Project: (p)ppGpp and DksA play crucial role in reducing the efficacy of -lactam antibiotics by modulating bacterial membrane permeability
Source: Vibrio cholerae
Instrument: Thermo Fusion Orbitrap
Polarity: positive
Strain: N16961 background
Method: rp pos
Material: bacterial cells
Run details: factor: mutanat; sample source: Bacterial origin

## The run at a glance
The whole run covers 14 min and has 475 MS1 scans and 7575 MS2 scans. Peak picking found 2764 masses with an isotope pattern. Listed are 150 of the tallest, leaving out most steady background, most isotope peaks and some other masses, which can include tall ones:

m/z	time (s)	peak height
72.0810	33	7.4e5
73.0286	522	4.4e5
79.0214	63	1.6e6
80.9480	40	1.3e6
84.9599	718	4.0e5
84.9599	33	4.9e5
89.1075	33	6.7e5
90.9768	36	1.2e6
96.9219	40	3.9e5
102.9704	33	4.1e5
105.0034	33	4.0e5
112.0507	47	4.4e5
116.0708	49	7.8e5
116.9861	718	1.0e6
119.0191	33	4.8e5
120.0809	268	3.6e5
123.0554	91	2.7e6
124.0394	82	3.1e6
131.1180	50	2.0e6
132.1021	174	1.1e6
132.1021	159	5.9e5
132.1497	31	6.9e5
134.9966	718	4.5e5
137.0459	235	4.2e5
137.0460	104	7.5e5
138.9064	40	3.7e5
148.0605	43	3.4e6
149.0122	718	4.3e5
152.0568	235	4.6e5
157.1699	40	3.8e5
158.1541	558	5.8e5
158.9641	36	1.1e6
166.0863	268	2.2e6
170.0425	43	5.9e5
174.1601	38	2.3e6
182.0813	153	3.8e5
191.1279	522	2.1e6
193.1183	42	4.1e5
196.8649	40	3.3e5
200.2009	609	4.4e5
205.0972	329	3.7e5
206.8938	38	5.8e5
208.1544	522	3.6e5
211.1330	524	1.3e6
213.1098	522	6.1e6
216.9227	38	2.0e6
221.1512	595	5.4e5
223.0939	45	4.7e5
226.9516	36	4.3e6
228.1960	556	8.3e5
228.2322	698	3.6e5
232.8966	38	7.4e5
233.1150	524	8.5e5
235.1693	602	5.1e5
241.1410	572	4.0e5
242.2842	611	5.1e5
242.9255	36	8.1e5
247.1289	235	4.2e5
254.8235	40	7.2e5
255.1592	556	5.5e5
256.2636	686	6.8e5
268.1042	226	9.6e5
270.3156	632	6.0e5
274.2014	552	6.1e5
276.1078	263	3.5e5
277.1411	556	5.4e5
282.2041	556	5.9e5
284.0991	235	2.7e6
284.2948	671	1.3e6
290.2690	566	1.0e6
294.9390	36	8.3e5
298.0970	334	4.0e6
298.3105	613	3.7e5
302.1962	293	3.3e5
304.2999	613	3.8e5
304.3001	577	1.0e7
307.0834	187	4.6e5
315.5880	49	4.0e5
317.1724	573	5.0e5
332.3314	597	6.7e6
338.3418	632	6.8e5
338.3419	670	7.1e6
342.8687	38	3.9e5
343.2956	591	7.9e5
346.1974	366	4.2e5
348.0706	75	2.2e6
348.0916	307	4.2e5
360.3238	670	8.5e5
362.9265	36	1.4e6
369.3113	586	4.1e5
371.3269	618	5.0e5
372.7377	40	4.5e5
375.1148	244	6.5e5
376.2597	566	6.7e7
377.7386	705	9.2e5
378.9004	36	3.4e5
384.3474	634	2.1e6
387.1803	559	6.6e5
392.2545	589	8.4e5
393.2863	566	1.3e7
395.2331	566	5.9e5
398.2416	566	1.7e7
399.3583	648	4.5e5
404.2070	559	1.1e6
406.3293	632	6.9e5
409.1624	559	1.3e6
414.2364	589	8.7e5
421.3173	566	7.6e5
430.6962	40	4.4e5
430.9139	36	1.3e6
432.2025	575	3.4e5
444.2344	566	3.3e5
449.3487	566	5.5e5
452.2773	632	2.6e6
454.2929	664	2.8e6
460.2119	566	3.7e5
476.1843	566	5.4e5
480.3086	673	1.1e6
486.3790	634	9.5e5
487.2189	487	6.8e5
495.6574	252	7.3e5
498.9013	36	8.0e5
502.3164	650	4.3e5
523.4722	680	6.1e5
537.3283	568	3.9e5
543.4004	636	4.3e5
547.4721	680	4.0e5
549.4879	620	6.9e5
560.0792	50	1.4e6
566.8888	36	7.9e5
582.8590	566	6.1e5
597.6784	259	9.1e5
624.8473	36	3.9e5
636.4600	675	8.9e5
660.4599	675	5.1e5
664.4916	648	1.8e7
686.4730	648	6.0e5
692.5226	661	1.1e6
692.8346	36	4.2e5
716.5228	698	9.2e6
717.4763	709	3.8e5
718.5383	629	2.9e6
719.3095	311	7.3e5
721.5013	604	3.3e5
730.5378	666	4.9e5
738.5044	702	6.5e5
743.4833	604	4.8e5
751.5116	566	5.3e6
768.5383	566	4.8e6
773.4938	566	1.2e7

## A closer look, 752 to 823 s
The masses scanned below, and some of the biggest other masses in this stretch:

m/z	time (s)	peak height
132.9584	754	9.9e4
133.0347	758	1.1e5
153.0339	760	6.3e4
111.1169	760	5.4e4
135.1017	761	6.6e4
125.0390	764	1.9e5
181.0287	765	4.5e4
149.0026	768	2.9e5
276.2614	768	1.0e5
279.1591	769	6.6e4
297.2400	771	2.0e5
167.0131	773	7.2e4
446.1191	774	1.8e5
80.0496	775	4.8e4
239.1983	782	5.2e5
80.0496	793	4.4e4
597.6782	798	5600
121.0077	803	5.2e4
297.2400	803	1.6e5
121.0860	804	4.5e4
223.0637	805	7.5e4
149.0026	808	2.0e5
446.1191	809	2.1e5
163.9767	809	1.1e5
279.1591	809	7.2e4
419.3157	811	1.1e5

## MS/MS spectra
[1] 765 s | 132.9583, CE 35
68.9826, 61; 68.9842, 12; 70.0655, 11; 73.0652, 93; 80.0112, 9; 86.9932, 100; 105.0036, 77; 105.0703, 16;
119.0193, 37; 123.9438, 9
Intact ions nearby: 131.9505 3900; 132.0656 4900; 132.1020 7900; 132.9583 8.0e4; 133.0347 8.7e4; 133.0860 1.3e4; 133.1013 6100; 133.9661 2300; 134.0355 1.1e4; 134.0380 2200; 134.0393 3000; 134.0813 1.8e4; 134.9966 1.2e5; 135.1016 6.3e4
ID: No confident formula. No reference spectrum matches. The spectrum may be mixed.

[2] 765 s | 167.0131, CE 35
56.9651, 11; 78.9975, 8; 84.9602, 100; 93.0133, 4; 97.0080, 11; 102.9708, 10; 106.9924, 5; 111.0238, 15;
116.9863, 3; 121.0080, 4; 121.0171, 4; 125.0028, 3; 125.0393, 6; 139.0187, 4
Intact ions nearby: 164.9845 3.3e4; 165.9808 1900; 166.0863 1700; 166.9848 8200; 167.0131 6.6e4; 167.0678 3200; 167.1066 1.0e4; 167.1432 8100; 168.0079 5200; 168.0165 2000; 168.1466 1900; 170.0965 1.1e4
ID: Probably not a sample metabolite as such: calcium adduct ion, CaC5H7N2O2+. (p = 0.70)

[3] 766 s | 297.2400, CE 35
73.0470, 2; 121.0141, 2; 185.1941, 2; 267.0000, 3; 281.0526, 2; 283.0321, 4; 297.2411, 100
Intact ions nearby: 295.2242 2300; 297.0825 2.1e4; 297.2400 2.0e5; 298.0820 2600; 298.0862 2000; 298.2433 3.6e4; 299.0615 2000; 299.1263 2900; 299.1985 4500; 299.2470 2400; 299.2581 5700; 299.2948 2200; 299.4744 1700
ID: The ion is C16H34NaO3+. This ion alone may not settle the call.

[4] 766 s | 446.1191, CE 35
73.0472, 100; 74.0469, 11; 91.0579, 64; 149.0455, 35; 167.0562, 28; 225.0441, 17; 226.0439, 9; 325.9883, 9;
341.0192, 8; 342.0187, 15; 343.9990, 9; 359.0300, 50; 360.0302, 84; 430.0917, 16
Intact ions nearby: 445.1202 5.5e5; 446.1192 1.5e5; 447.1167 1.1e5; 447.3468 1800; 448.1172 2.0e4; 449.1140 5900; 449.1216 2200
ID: Reads as siloxane background ion. (p = 0.95)

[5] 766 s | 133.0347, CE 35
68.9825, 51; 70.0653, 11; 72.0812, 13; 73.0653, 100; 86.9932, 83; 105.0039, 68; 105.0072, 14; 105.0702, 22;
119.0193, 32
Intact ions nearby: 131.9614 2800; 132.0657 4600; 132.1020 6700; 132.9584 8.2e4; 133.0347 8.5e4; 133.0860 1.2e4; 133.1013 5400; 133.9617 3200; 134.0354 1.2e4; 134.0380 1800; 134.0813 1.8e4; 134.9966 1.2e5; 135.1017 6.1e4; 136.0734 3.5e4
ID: Probably not a sample metabolite as such: magnesium adduct ion, MgC3H9O4+. (p = 0.97) The spectrum may be mixed.

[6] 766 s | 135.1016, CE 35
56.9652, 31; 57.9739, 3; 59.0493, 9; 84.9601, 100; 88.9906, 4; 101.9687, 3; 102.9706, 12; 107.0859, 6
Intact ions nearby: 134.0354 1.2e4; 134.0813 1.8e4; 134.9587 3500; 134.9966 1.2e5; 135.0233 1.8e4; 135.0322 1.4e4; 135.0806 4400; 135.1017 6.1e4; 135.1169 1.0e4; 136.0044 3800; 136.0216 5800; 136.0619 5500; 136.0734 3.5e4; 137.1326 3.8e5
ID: Ion formula probably C6H15O3+. Much of the strong signal is not assigned to this ion. The spectrum may be mixed.

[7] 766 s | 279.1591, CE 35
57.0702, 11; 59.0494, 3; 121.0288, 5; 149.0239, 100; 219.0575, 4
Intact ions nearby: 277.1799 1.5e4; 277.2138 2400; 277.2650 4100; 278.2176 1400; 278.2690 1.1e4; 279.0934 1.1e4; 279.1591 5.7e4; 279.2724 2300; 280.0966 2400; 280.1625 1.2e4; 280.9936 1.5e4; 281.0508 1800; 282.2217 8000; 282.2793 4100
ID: [M+H]+ of C16H22O4; probably Dibutyl phthalate, CCCCOC(=O)c1ccccc1C(=O)OCCCC or a near isomer. (p = 0.82).
Peaks:
- 149.0239: C8H5O3+ loss of C8H18O
- 121.0288: C7H5O2+ loss of C9H18O2
- 57.0702: C4H9+

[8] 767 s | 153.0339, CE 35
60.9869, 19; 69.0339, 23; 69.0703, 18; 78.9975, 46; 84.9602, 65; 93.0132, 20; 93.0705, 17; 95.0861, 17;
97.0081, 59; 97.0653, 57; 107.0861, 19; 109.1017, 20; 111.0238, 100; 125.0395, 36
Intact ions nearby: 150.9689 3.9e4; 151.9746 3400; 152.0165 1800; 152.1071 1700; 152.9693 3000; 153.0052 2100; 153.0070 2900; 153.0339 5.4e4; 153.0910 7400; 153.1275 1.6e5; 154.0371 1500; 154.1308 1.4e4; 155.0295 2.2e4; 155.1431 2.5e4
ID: Mass differences fit CO to 125.0395, C2H2O to 111.0238. No confident formula. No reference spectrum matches. The spectrum may be mixed.

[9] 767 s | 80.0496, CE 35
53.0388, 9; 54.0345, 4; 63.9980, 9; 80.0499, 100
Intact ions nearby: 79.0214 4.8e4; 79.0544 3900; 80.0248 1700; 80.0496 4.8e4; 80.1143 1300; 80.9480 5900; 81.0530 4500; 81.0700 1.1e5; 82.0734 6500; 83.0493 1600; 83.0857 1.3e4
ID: Ion formula probably C5H6N+. A better scan would help confirm this. (p = 0.90).
Peaks:
- 80.0499: C5H6N+ (precursor)
- 54.0345: C3H4N+ loss of C2H2
- 53.0388: C4H5+ loss of HCN
Structure candidates for C5H5N [M+H]+, most likely first:
- 28% Pyridine, c1ccncc1
- 72% other

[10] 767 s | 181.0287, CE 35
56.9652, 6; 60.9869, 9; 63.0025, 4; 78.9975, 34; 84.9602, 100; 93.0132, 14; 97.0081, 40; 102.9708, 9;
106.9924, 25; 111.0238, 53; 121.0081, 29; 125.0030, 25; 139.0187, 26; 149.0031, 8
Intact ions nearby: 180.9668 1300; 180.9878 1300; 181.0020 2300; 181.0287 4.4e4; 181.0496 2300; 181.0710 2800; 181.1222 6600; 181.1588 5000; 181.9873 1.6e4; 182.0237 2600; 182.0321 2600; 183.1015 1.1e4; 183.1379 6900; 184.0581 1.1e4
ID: Probably not a sample metabolite as such: calcium adduct ion, CaC6H9N2O2+. (p = 0.78)

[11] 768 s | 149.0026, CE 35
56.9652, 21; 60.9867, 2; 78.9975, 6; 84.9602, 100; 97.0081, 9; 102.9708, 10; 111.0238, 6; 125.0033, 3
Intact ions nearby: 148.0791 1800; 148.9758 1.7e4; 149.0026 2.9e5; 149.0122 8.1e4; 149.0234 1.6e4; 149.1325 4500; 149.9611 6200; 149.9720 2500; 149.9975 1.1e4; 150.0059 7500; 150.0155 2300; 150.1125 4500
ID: Probably not a sample metabolite as such: calcium adduct ion, CaC5H5N2O+. (p = 0.70)

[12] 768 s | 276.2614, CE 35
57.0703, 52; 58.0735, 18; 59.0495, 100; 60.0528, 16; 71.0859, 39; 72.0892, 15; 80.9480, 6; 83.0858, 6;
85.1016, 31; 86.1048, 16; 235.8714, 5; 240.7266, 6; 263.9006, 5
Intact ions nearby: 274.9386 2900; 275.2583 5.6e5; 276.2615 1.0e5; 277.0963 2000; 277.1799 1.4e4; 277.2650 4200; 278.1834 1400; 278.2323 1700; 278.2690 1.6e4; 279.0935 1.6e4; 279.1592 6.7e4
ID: C16H35O3+; most likely C16H34O3 as [M+H]+. No structure assigned. The selected precursor is its M+1 isotope peak. (p = 0.92)

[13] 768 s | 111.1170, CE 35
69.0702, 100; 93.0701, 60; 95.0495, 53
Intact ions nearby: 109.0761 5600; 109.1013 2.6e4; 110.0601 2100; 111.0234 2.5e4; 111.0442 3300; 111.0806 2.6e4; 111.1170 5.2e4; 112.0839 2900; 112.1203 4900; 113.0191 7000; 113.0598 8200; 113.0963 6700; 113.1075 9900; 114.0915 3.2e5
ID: The ion is C8H15+. The spectrum may be mixed.

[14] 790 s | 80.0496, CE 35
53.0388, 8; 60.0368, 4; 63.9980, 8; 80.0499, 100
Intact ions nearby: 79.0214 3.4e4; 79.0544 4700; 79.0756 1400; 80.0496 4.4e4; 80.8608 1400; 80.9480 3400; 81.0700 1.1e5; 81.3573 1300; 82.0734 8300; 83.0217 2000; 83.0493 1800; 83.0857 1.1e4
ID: The ion is C5H6N+.

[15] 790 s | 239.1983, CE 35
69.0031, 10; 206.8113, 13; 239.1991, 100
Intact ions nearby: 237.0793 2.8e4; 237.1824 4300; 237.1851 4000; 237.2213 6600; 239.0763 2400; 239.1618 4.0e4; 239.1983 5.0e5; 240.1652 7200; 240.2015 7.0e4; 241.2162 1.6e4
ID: The ion is C13H28NaO2+. This ion alone may not settle the call.

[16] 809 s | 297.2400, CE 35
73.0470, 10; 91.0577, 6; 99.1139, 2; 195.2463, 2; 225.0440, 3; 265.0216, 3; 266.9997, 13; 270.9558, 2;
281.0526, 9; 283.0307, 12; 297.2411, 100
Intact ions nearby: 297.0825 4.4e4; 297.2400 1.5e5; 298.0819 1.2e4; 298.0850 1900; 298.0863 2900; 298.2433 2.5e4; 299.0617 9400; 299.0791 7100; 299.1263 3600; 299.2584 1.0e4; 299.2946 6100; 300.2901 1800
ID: The ion is C16H34NaO3+. This ion alone may not settle the call.

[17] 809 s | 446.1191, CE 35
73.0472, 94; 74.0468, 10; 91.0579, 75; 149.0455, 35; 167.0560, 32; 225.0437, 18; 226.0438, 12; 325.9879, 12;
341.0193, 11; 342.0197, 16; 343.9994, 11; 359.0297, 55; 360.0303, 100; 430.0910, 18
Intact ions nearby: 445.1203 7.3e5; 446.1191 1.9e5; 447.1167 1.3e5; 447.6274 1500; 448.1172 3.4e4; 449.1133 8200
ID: Reads as siloxane background ion. (p = 0.95)

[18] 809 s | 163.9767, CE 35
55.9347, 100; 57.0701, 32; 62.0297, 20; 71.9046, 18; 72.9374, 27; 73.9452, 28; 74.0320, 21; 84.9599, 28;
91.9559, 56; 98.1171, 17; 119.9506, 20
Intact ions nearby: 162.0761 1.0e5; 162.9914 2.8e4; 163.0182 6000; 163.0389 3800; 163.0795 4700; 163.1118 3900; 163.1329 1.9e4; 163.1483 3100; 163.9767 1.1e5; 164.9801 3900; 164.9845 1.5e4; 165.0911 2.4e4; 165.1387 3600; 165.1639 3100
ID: Reads as inorganic or metal-containing ion. (p = 0.80)

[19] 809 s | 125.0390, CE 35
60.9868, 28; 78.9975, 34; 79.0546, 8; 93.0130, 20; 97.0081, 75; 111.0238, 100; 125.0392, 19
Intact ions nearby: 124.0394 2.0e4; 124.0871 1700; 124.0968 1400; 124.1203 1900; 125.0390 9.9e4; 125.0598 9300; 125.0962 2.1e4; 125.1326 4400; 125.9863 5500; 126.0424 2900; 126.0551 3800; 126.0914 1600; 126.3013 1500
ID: Probably not a sample metabolite as such: aluminium adduct ion, AlC2H10O4+. (p = 0.86)

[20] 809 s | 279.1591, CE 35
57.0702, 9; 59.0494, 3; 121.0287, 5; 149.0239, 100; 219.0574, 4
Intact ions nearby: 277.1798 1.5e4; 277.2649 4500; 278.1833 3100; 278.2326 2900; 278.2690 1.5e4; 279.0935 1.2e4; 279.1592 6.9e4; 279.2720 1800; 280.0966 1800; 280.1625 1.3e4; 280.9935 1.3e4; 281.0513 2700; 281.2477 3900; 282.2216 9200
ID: [M+H]+ of C16H22O4; probably Dibutyl phthalate, CCCCOC(=O)c1ccccc1C(=O)OCCCC or a near isomer. (p = 0.82).
Peaks:
- 149.0239: C8H5O3+ loss of C8H18O
- 121.0287: C7H5O2+ loss of C9H18O2
- 57.0702: C4H9+

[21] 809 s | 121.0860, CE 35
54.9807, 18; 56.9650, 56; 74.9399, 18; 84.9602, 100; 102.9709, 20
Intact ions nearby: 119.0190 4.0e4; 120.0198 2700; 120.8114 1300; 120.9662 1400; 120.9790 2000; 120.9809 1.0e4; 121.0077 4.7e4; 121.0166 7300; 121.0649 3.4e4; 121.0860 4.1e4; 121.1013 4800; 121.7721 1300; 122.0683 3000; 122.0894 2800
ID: Ion formula probably C5H13O3+. Much of the strong signal is not assigned to this ion. The spectrum may be mixed.

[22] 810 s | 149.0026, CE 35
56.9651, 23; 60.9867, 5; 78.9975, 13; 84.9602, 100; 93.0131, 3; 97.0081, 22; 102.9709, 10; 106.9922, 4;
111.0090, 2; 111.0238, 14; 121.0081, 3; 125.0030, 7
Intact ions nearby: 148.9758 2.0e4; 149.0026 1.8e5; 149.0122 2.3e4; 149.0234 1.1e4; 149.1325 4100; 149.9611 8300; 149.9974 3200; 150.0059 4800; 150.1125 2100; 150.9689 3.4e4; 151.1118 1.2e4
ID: Probably not a sample metabolite as such: calcium adduct ion, CaC5H5N2O+. (p = 0.70)

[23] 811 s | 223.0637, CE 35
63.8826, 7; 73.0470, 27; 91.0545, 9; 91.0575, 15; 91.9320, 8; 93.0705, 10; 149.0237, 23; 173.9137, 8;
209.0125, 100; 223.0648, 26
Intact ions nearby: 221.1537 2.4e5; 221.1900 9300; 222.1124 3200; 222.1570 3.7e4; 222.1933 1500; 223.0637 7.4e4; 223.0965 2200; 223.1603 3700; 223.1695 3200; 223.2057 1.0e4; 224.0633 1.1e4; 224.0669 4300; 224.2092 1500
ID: Low-mass fragments fit 93.0705 C7H9+, 91.0545 C7H7+. No confident formula. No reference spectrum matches.

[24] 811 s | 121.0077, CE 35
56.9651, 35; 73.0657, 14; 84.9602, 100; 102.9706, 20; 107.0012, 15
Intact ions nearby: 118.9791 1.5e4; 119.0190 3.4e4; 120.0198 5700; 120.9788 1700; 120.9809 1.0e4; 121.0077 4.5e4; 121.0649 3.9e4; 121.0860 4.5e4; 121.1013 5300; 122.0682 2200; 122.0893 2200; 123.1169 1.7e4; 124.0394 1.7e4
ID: Probably not a sample metabolite as such: calcium adduct ion, CaC4H5N2+. (p = 0.91) The spectrum may be mixed.

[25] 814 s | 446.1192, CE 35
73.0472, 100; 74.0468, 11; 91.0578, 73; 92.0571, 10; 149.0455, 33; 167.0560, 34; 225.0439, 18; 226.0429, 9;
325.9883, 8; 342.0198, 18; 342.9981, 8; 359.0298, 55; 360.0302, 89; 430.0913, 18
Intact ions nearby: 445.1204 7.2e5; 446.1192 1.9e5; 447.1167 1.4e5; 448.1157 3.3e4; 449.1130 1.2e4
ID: Reads as siloxane background ion. (p = 0.95)

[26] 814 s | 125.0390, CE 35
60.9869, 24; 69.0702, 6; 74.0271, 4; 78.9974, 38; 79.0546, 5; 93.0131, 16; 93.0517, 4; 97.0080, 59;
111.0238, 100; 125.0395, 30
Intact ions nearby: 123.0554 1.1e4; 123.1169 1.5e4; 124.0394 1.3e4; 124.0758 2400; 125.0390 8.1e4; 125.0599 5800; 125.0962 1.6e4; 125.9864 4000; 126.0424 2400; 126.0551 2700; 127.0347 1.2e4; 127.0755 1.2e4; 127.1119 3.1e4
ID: Probably not a sample metabolite as such: aluminium adduct ion, AlC2H10O4+. (p = 0.86)

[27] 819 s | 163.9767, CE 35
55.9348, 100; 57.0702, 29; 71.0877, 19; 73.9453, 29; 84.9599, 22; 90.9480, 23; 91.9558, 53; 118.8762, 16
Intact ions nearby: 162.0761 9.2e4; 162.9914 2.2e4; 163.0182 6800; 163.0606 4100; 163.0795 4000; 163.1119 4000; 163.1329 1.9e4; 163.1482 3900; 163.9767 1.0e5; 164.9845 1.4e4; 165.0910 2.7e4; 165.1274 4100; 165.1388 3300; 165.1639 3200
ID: Reads as inorganic or metal-containing ion. (p = 0.80)

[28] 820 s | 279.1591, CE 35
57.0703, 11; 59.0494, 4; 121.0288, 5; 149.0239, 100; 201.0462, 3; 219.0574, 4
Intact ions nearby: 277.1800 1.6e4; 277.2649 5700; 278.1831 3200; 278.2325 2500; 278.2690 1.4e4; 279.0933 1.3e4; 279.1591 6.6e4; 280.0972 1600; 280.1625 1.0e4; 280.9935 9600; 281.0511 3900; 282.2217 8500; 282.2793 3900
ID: [M+H]+ of C16H22O4; probably Dibutyl phthalate, CCCCOC(=O)c1ccccc1C(=O)OCCCC or a near isomer. (p = 0.82).
Peaks:
- 149.0239: C8H5O3+ loss of C8H18O
- 121.0288: C7H5O2+ loss of C9H18O2
- 59.0494: C3H7O+
- 57.0703: C4H9+

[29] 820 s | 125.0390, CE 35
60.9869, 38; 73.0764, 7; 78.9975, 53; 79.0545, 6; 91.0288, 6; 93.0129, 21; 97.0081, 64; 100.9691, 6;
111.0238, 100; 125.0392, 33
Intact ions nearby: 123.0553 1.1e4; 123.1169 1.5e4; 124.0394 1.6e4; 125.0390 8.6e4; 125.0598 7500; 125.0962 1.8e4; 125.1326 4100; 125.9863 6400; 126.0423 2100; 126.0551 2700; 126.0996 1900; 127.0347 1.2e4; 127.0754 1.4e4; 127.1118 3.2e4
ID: Probably not a sample metabolite as such: aluminium adduct ion, AlC2H10O4+. (p = 0.86)

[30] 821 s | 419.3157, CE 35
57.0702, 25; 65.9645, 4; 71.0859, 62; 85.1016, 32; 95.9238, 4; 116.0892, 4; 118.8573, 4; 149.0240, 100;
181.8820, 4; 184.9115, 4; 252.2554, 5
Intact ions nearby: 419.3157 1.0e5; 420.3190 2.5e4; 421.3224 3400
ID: Ranked ion formulas (unconfirmed): C26H43O4+ 0.86. Top candidate: [M+H]+ of C26H42O4. Assuming C26H43O4+: peaks explained: 149.0240 C8H5O3+, 85.1016 C6H13+, 71.0859 C5H11+, 57.0702 C4H9+. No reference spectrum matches.

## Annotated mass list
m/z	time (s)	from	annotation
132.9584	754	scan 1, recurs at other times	no label (perhaps background, or a peak's tail)
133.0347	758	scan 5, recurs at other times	probably a magnesium adduct ion (perhaps background, or a peak's tail)
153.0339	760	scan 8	no label
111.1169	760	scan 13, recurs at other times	probably C8H15+ (the spectrum may be mixed) (perhaps background, or a peak's tail)
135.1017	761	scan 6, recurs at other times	tentatively C6H15O3+ (the spectrum may be mixed) (perhaps background, or a peak's tail)
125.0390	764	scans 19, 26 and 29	probably an aluminium adduct ion
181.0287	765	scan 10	probably a calcium adduct ion
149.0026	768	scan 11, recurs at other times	probably a calcium adduct ion (perhaps background, or a peak's tail)
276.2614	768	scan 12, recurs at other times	perhaps an isotope peak of C16H35O3+ (perhaps background, or a peak's tail)
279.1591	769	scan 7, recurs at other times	likely Dibutyl phthalate or an isomer, C16H22O4 [M+H]+, usually a lab contaminant (perhaps background, or a peak's tail)
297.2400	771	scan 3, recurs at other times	probably C16H34NaO3+ (perhaps background, or a peak's tail)
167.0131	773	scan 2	probably a calcium adduct ion
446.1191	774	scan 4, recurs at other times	probably a siloxane background ion (perhaps background, or a peak's tail)
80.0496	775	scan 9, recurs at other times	tentatively C5H6N+ (perhaps background, or a peak's tail)
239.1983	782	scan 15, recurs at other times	probably C13H28NaO2+ (perhaps background, or a peak's tail)
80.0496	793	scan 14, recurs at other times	probably C5H6N+ (perhaps background, or a peak's tail)
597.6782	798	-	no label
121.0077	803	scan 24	probably a calcium adduct ion
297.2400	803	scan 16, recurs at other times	probably C16H34NaO3+ (perhaps background, or a peak's tail)
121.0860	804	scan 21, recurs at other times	tentatively C5H13O3+ (the spectrum may be mixed) (perhaps background, or a peak's tail)
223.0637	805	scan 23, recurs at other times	no label (perhaps background, or a peak's tail)
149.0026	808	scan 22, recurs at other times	probably a calcium adduct ion (perhaps background, or a peak's tail)
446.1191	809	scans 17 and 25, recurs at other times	probably a siloxane background ion (perhaps background, or a peak's tail)
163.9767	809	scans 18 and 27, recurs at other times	probably an inorganic or metal-containing ion (perhaps background, or a peak's tail)
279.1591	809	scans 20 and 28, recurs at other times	likely Dibutyl phthalate or an isomer, C16H22O4 [M+H]+, usually a lab contaminant (perhaps background, or a peak's tail)
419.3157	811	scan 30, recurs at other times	no label (perhaps background, or a peak's tail)